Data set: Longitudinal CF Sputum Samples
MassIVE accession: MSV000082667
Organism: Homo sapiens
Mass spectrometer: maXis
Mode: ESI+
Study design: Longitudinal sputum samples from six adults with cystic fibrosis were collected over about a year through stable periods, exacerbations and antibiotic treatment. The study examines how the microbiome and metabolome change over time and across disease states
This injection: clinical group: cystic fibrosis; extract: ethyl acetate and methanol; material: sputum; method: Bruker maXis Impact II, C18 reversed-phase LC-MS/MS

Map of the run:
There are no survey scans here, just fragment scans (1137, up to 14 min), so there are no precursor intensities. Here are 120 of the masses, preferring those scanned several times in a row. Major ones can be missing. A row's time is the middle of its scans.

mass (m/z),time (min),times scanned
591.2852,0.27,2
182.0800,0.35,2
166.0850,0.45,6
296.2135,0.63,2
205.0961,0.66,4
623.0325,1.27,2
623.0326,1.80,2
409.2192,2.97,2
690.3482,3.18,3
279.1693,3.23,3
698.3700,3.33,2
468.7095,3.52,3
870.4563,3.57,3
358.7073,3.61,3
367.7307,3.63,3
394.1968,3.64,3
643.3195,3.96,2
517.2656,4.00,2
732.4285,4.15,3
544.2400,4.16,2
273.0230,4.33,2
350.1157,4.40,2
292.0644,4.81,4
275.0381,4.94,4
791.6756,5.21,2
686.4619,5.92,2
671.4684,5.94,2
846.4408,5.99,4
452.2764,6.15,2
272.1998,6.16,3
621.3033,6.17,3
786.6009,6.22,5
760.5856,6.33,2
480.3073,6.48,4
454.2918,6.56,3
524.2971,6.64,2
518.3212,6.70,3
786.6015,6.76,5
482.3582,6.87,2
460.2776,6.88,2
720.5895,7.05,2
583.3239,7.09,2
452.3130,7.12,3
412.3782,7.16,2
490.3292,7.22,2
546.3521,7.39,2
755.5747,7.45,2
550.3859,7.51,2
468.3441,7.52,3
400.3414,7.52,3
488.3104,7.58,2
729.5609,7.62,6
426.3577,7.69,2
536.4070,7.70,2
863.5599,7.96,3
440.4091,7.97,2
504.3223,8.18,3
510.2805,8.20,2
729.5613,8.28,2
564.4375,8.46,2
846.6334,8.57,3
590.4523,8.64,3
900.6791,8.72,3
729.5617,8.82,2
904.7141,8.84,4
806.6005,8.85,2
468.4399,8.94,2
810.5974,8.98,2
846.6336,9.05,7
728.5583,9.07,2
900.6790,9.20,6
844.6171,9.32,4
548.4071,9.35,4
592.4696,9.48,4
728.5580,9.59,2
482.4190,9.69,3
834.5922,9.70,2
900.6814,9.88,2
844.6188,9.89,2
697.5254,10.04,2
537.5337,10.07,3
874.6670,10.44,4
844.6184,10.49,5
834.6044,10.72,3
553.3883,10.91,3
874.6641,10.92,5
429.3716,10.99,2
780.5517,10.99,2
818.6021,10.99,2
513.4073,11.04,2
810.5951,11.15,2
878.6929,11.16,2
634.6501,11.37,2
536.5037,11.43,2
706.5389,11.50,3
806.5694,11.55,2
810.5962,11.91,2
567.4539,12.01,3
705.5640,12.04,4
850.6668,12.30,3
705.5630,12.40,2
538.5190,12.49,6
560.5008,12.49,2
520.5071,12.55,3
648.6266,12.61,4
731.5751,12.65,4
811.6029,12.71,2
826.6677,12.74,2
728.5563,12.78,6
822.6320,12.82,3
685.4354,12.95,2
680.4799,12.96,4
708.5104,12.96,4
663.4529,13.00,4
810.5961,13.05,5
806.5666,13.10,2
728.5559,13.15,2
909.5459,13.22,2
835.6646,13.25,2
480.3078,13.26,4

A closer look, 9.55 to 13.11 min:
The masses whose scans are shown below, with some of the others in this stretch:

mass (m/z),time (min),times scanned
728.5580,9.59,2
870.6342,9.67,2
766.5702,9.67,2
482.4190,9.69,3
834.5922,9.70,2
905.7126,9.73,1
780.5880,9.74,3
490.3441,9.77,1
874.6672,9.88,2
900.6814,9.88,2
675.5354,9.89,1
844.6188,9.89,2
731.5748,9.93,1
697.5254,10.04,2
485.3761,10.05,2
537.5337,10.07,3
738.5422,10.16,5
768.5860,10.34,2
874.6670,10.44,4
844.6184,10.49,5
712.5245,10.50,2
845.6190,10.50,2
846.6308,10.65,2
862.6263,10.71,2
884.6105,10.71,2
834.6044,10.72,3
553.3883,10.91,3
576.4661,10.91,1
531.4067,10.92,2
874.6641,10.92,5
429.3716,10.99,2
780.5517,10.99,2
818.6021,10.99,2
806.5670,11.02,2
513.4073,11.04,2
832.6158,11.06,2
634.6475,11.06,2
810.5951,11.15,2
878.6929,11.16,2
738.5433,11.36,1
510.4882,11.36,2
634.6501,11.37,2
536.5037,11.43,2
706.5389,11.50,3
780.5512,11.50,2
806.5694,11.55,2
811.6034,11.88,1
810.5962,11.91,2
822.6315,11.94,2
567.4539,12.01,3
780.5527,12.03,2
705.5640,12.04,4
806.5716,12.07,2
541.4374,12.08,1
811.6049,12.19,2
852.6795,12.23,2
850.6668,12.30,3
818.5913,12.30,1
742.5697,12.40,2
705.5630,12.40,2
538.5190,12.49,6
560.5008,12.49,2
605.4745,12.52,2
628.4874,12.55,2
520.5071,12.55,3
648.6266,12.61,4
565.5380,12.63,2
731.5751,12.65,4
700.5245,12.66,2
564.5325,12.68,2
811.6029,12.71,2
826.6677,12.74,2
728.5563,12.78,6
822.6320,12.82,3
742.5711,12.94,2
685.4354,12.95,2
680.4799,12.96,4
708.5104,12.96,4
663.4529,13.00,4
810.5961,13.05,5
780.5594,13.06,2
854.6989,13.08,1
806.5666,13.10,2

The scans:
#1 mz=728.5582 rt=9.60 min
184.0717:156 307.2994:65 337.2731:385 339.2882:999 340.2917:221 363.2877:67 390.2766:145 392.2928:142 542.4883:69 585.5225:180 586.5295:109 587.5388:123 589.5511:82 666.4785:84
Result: Composition C41H79NO7P+; not identified further. Likely class: Glycerophospholipids. This scan alone may not settle the call.
Assigned peaks: 666.4785: C38H69NO6P+ | 589.5511: C39H73O3+ | 587.5388: C39H71O3+ | 586.5295: C35H73NO3P+ | 585.5225: C39H69O3+ | 542.4883: C36H64NO2+ | 363.2877: C23H39O3+ | 339.2882: C21H39O3+ | 337.2731: C21H37O3+ | 307.2994: C21H39O+

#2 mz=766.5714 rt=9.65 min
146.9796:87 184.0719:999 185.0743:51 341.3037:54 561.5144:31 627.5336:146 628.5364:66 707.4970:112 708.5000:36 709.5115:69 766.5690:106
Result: Best ion formula, uncertain: C44H81NO7P+. Likely class: Glycerophospholipids.
Assigned peaks: 766.5690: C44H81NO7P+ (precursor) | 709.5115: C41H74O7P+ | 707.4970: C41H72O7P+ | 627.5336: C41H71O4+ | 341.3037: C21H41O3+

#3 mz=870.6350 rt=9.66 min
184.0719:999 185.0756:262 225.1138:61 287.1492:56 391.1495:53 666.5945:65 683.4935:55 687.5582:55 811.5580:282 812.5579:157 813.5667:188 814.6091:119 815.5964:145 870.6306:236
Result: Tentatively the lipid PC 44:7 (C52H90NO8P, [M+H-H2O]+).
Assigned peaks: 870.6306: C52H89NO7P+ (precursor) | 814.6091: C49H85NO6P+ | 813.5667: C49H82O7P+ | 812.5579: C48H79NO7P+ | 811.5580: C49H80O7P+ | 683.4935: C39H72O7P+

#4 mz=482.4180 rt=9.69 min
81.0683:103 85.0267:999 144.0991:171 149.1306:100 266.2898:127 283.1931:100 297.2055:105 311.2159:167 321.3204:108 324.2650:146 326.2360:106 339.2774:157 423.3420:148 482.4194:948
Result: Mass differences fit C3H9N to 423.3420. Ranked ion formulas (unconfirmed): C29H56NO4+ 0.50. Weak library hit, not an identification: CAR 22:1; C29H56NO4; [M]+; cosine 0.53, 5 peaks.

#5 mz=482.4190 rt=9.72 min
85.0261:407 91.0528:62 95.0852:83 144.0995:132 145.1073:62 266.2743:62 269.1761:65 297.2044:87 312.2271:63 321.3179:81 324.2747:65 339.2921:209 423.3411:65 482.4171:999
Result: Mass differences fit C3H9N to 423.3411. Small ions: 95.0852 C7H11+. No confident formula. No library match.

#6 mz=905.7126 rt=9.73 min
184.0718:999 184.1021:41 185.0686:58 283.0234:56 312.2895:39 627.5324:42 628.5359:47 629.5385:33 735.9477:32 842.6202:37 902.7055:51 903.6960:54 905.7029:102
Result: Tentatively the lipid PC O-46:6 (C54H98NO7P, [M+H]+). The selected precursor is its M+1 isotope peak.

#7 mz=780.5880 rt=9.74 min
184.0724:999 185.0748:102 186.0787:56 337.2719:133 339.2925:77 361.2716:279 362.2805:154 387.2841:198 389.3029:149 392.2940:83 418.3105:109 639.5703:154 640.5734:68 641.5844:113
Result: Best ion formula, uncertain: C45H83NO7P+. Likely class: Glycerophospholipids.
Assigned peaks: 641.5844: C43H77O3+ | 639.5703: C43H75O3+ | 392.2940: C27H38NO+ | 389.3029: C25H41O3+ | 387.2841: C25H39O3+ | 361.2716: C23H37O3+ | 337.2719: C21H37O3+

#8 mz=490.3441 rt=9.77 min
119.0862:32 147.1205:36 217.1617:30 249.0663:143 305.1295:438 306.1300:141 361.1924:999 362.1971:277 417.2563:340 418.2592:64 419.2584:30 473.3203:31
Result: Best ion formula, uncertain: C29H49NO3P+.
Structure candidates for C29H45O3P [M+NH4]+, most likely first: CC(C)(C)c1ccc(OP(C)(=O)Oc2ccc(C(C)(C)C)cc2C(C)(C)C)c(C(C)(C)C)c1 0.24 | bis(2,4-ditert-butylphenyl) methyl phosphite, COP(Oc1ccc(C(C)(C)C)cc1C(C)(C)C)Oc1ccc(C(C)(C)C)cc1C(C)(C)C 0.07 | none of these 0.69
Assigned peaks: 361.1924: C21H30O3P+ | 305.1295: C17H22O3P+

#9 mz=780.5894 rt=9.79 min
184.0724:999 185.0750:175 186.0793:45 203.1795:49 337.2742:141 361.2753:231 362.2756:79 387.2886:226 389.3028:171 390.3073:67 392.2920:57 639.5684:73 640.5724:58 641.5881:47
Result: Best ion formula, uncertain: C45H83NO7P+. Likely class: Glycerophospholipids.
Assigned peaks: 640.5724: C39H79NO3P+ | 639.5684: C43H75O3+ | 389.3028: C25H41O3+ | 387.2886: C25H39O3+ | 203.1795: C15H23+

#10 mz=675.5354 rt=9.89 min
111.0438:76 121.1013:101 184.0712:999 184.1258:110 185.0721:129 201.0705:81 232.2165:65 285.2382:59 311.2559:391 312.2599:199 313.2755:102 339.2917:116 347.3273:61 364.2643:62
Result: Tentatively the lipid SM 32:1;O2 (C37H75N2O6P, [M+H]+). This scan alone may not settle the call.
Assigned peaks: 347.3273: C24H43O+ | 311.2559: C19H35O3+ | 285.2382: C17H33O3+ | 121.1013: C9H13+ | 111.0438: C6H7O2+

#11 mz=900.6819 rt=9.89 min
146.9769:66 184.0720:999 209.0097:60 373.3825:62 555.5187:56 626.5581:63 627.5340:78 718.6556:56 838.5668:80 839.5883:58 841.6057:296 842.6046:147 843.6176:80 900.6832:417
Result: Best ion formula, uncertain: C54H95NO7P+. This scan alone may not settle the call.
Assigned peaks: 900.6832: C54H95NO7P+ (precursor) | 843.6176: C51H88O7P+ | 842.6046: C50H85NO7P+ | 841.6057: C51H86O7P+ | 373.3825: C27H49+

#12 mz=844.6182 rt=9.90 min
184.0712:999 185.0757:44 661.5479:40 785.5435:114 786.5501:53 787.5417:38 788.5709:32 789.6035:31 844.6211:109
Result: Best ion formula, uncertain: C48H88NNaO7P+.
Assigned peaks: 844.6211: C48H88NNaO7P+ (precursor) | 785.5435: C45H79NaO7P+

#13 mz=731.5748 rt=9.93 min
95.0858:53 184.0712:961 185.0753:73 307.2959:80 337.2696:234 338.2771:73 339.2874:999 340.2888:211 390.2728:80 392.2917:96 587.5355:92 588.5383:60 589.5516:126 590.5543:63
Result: Composition C41H81NO7P+; not identified further. Likely class: Glycerophospholipids. The selected precursor is its M+1 isotope peak.

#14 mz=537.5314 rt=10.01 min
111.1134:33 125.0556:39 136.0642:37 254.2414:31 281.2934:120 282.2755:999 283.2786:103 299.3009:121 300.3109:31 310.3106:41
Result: [M+H]+ of C34H68N2O2; a weak lead is N-[2-(hexadecanoylamino)ethyl]hexadecanamide, CCCCCCCCCCCCCCCC(=O)NCCNC(=O)CCCCCCCCCCCCCCC or something close to it. Likely class: Fatty Acyls. This scan alone may not settle the call.
Assigned peaks: 310.3106: C20H40NO+ | 282.2755: C18H36NO+ | 281.2934: C18H37N2+

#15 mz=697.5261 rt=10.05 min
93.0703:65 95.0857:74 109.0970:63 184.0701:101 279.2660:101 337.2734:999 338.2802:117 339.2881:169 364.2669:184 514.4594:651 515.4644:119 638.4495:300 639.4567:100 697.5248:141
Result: Composition C37H75N2NaO6P+; not identified further.
Assigned peaks: 697.5248: C37H75N2NaO6P+ (precursor) | 638.4495: C34H66NNaO6P+ | 95.0857: C7H11+ | 93.0703: C7H9+

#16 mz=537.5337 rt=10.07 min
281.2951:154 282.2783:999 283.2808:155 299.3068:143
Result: [M+H]+ of C34H68N2O2; a weak lead is N-[2-(hexadecanoylamino)ethyl]hexadecanamide, CCCCCCCCCCCCCCCC(=O)NCCNC(=O)CCCCCCCCCCCCCCC or something close to it. Likely class: Fatty Acyls. This scan alone may not settle the call.
Assigned peaks: 282.2783: C18H36NO+ | 281.2951: C18H37N2+

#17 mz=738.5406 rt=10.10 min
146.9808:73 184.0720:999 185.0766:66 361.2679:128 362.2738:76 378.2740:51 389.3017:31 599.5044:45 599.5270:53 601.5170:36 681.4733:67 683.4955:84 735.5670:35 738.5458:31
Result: Likely the lipid PC O-34:5 (C42H76NO7P, [M+H]+).
Assigned peaks: 738.5458: C42H77NO7P+ (precursor) | 683.4955: C39H72O7P+

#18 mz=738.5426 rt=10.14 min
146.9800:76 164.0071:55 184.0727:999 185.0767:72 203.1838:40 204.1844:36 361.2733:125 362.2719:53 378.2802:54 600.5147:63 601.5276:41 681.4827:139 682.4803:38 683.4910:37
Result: Likely the lipid PC O-34:5 (C42H76NO7P, [M+H]+).
Assigned peaks: 681.4827: C39H70O7P+ | 601.5276: C36H74O4P+

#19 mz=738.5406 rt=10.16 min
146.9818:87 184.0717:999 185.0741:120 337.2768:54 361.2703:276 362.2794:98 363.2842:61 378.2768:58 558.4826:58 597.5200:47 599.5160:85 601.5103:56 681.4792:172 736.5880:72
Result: Likely the lipid PC O-34:5 (C42H76NO7P, [M+H]+).
Assigned peaks: 681.4792: C39H70O7P+ | 597.5200: C40H69O3+ | 558.4826: C36H64NO3+ | 363.2842: C23H39O3+ | 361.2703: C23H37O3+ | 146.9818: C4H4O4P+

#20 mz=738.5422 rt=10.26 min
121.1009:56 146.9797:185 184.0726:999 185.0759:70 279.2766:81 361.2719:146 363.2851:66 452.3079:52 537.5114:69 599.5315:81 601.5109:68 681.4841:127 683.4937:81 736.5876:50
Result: Ion C42H77NO7P+, likely [M+H]+ of C42H76NO7P; structure open. Likely class: Glycerophospholipids.
Assigned peaks: 683.4937: C39H72O7P+ | 681.4841: C39H70O7P+ | 452.3079: C22H47NO6P+ | 363.2851: C23H39O3+ | 361.2719: C23H37O3+ | 121.1009: C9H13+

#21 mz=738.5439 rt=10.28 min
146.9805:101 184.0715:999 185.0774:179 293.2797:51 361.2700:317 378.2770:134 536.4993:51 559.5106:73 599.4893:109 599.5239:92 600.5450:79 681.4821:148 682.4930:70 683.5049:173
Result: Tentatively the lipid PC O-34:5 (C42H76NO7P, [M+H]+).
Assigned peaks: 681.4821: C39H70O7P+ | 536.4993: C34H66NO3+ | 361.2700: C23H37O3+ | 293.2797: C20H37O+

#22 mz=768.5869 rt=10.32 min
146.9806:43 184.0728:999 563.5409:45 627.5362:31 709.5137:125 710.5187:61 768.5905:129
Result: Best ion formula, uncertain: C44H83NO7P+. This scan alone may not settle the call.
Assigned peaks: 768.5905: C44H83NO7P+ (precursor) | 709.5137: C41H74O7P+

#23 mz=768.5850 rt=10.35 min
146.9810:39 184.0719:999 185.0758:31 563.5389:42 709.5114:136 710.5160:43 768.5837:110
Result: Best ion formula, uncertain: C44H83NO7P+. This scan alone may not settle the call.
Assigned peaks: 768.5837: C44H83NO7P+ (precursor) | 709.5114: C41H74O7P+

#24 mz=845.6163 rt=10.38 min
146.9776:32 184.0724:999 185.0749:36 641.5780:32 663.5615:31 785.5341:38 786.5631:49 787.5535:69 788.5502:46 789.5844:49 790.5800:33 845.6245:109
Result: Tentatively the lipid PC O-42:8 (C50H86NO7P, [M+H]+). The selected precursor is its M+1 isotope peak.

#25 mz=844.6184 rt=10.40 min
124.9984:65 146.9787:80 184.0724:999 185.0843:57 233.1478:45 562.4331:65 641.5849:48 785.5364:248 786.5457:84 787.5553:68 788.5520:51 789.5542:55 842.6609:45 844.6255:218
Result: Best ion formula, uncertain: C48H88NNaO7P+.
Assigned peaks: 788.5520: C44H80NNaO7P+ | 787.5553: C45H81NaO7P+ | 785.5364: C45H79NaO7P+ | 233.1478: C13H22NaO2+

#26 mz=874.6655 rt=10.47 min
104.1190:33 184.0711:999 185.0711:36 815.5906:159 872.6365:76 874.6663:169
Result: Likely the lipid PC O-44:7 (C52H92NO7P, [M+H]+). This scan alone may not settle the call.
Assigned peaks: 874.6663: C52H93NO7P+ (precursor) | 815.5906: C49H84O7P+

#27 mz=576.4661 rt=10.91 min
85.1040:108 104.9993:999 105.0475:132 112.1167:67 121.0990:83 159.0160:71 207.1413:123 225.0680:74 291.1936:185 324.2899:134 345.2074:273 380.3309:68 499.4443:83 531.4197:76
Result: Ion C32H66NO5S+, likely [M+NH4]+ of C32H62O5S; structure open. Likely class: Carboxylic acids and derivatives. This scan alone may not settle the call.
Assigned peaks: 324.2899: C20H38NO2+ | 291.1936: C18H27O3+ | 207.1413: C10H23O2S+ | 121.0990: C9H13+ | 104.9993: C3H5O2S+

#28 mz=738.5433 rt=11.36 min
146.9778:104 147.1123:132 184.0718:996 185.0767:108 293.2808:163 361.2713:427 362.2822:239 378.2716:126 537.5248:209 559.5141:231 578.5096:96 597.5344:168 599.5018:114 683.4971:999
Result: Ion C42H77NO7P+, likely [M+H]+ of C42H76NO7P; structure open. Likely class: Glycerophospholipids.
Assigned peaks: 683.4971: C39H72O7P+ | 599.5018: C39H67O4+ | 597.5344: C37H74O3P+ | 578.5096: C36H68NO4+ | 559.5141: C34H72O3P+ | 378.2716: C19H41NO4P+ | 361.2713: C23H37O3+ | 293.2808: C20H37O+

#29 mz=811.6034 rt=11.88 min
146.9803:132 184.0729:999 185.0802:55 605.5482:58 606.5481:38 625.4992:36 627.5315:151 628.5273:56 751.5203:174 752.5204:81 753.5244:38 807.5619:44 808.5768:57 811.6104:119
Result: Likely the lipid PC 38:4 (C46H84NO8P, [M+H]+). The selected precursor is its M+1 isotope peak.

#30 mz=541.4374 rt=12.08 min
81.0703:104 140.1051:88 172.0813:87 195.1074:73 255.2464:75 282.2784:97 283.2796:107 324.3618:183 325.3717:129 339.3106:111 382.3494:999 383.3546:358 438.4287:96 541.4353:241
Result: Small ions: 81.0703 C6H9+. No confident formula. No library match.

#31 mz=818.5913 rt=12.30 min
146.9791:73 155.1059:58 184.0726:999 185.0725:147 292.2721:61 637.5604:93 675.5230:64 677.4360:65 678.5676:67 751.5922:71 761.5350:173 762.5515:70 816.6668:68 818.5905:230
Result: Tentatively the lipid PC 36:2;O2 (C44H84NO10P, [M+H]+).
Assigned peaks: 818.5905: C44H85NO10P+ (precursor) | 677.4360: C35H66O10P+ | 637.5604: C40H78O3P+ | 155.1059: C9H15O2+

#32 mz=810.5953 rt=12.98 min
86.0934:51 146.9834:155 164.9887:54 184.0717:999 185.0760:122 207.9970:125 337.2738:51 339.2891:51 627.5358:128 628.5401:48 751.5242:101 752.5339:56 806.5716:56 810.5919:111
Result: Ion C46H85NO8P+, likely [M+H]+ of C46H84NO8P; structure open. Likely class: Glycerophospholipids.
Assigned peaks: 810.5919: C46H85NO8P+ (precursor) | 751.5242: C43H76O8P+ | 146.9834: C4H4O4P+

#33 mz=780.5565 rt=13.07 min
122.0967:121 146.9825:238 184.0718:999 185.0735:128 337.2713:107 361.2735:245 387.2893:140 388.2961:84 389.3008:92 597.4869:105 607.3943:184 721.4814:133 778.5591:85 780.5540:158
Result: Ion C44H79NO8P+, likely [M+H]+ of C44H78NO8P; structure open. Likely class: Glycerophospholipids.
Assigned peaks: 780.5540: C44H79NO8P+ (precursor) | 389.3008: C25H41O3+ | 337.2713: C21H37O3+ | 146.9825: C4H4O4P+ | 122.0967: C8H12N+

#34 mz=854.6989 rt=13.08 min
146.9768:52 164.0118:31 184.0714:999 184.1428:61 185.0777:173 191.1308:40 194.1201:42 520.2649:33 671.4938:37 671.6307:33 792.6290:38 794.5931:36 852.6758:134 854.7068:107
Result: Ion C50H97NO7P+, likely [M+H]+ of C50H96NO7P; structure open.

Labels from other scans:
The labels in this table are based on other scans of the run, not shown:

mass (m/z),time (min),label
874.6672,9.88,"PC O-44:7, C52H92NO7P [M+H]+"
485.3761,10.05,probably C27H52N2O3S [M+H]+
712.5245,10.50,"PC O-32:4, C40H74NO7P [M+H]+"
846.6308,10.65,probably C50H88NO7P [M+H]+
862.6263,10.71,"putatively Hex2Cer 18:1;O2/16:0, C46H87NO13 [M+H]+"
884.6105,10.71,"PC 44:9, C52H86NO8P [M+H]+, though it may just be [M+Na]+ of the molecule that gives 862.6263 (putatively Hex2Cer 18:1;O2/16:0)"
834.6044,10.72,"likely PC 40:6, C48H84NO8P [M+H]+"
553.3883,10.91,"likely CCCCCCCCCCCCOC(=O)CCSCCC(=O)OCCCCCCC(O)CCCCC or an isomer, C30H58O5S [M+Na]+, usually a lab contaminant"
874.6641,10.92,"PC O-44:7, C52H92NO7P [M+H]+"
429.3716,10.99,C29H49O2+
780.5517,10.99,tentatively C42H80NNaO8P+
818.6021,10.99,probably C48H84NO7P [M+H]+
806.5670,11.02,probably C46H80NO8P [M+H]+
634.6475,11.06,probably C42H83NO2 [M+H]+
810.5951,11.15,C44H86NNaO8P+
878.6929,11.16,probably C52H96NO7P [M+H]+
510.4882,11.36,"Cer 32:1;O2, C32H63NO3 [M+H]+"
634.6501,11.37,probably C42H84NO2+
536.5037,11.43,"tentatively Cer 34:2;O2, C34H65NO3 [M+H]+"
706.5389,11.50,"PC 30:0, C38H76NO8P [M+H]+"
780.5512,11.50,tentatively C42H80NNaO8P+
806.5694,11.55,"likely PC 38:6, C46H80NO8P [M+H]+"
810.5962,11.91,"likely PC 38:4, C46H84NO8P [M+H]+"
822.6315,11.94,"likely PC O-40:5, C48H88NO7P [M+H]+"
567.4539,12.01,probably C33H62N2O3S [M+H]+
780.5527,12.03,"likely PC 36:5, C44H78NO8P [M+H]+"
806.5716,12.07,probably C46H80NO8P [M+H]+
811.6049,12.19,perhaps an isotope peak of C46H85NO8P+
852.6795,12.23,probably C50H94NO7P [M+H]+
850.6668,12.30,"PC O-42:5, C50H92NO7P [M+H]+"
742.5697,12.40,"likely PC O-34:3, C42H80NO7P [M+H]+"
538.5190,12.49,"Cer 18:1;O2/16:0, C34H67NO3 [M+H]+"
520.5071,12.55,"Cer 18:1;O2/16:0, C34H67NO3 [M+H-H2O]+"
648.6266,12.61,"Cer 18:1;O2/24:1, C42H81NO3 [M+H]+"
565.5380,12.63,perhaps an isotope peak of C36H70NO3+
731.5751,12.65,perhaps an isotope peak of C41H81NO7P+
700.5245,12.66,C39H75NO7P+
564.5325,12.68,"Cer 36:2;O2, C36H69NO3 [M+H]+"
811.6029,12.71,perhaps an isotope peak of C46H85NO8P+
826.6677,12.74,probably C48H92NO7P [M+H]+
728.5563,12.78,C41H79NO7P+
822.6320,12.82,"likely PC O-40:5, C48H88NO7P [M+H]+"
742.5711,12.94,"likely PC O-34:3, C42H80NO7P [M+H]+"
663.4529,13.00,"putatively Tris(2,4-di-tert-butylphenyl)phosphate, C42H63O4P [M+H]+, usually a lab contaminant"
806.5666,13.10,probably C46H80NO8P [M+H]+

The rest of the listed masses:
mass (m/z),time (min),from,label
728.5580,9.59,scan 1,probably C41H79NO7P+
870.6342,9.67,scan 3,"tentatively PC 44:7, C52H90NO8P [M+H-H2O]+"
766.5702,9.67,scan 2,tentatively C44H81NO7P+
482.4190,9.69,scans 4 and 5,not assigned
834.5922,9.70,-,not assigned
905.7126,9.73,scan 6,perhaps an isotope peak of C54H99NO7P+
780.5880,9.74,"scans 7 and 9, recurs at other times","tentatively C45H83NO7P+ (perhaps background, or a peak's tail)"
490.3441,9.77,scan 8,tentatively C29H49NO3P+
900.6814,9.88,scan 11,tentatively C54H95NO7P+
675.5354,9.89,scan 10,"tentatively SM 32:1;O2, C37H75N2O6P [M+H]+"
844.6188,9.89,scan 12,tentatively C48H88NNaO7P+
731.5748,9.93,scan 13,perhaps an isotope peak of C41H81NO7P+
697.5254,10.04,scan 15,C37H75N2NaO6P+
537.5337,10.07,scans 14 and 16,"tentatively N-[2-(hexadecanoylamino)ethyl]hexadecanamide or an isomer, C34H68N2O2 [M+H]+, usually a lab contaminant"
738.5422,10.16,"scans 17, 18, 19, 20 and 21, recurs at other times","likely PC O-34:5, C42H76NO7P [M+H]+ (perhaps background, or a peak's tail)"
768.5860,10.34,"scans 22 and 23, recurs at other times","tentatively C44H83NO7P+ (perhaps background, or a peak's tail)"
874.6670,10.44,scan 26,"likely PC O-44:7, C52H92NO7P [M+H]+"
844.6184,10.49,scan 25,tentatively C48H88NNaO7P+
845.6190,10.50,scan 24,perhaps an isotope peak of C50H87NO7P+
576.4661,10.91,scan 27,probably C32H62O5S [M+NH4]+
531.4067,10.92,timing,"probably [M+H]+ of the molecule that gives 553.3883 (likely CCCCCCCCCCCCOC(=O)CCSCCC(=O)OCCCCCCC(O)CCCCC or an isomer), usually a lab contaminant"
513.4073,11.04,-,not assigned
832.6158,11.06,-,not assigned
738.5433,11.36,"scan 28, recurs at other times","probably C42H76NO7P [M+H]+ (perhaps background, or a peak's tail)"
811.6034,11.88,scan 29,perhaps an isotope peak of C46H85NO8P+
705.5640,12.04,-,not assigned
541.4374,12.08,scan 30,not assigned
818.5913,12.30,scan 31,"tentatively PC 36:2;O2, C44H84NO10P [M+H]+"
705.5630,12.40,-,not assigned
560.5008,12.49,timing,probably [M+Na]+ of the molecule that gives 538.5190 (Cer 18:1;O2/16:0)
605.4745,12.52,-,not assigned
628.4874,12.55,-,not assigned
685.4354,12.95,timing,"probably [M+Na]+ of the molecule that gives 663.4529 (putatively Tris(2,4-di-tert-butylphenyl)phosphate), usually a lab contaminant"
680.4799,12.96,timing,"probably [M+NH4]+ of the molecule that gives 663.4529 (putatively Tris(2,4-di-tert-butylphenyl)phosphate), usually a lab contaminant"
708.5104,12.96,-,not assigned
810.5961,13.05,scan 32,probably C46H84NO8P [M+H]+
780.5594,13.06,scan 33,probably C44H78NO8P [M+H]+
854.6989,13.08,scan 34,probably C50H96NO7P [M+H]+

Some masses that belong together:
- At 10.91 min, 2 masses probably come from one molecule, likely CCCCCCCCCCCCOC(=O)CCSCCC(=O)OCCCCCCC(O)CCCCC or an isomer (C30H58O5S), usually a lab contaminant: 553.3883 [M+Na]+ and 531.4067 [M+H]+.
- At 12.49 min, 2 masses probably come from one molecule, Cer 18:1;O2/16:0 (C34H67NO3): 538.5190 [M+H]+ and 560.5008 [M+Na]+.
- At 13.00 min, 3 masses probably come from one molecule, putatively Tris(2,4-di-tert-butylphenyl)phosphate (C42H63O4P), usually a lab contaminant: 663.4529 [M+H]+, 685.4354 [M+Na]+ and 680.4799 [M+NH4]+.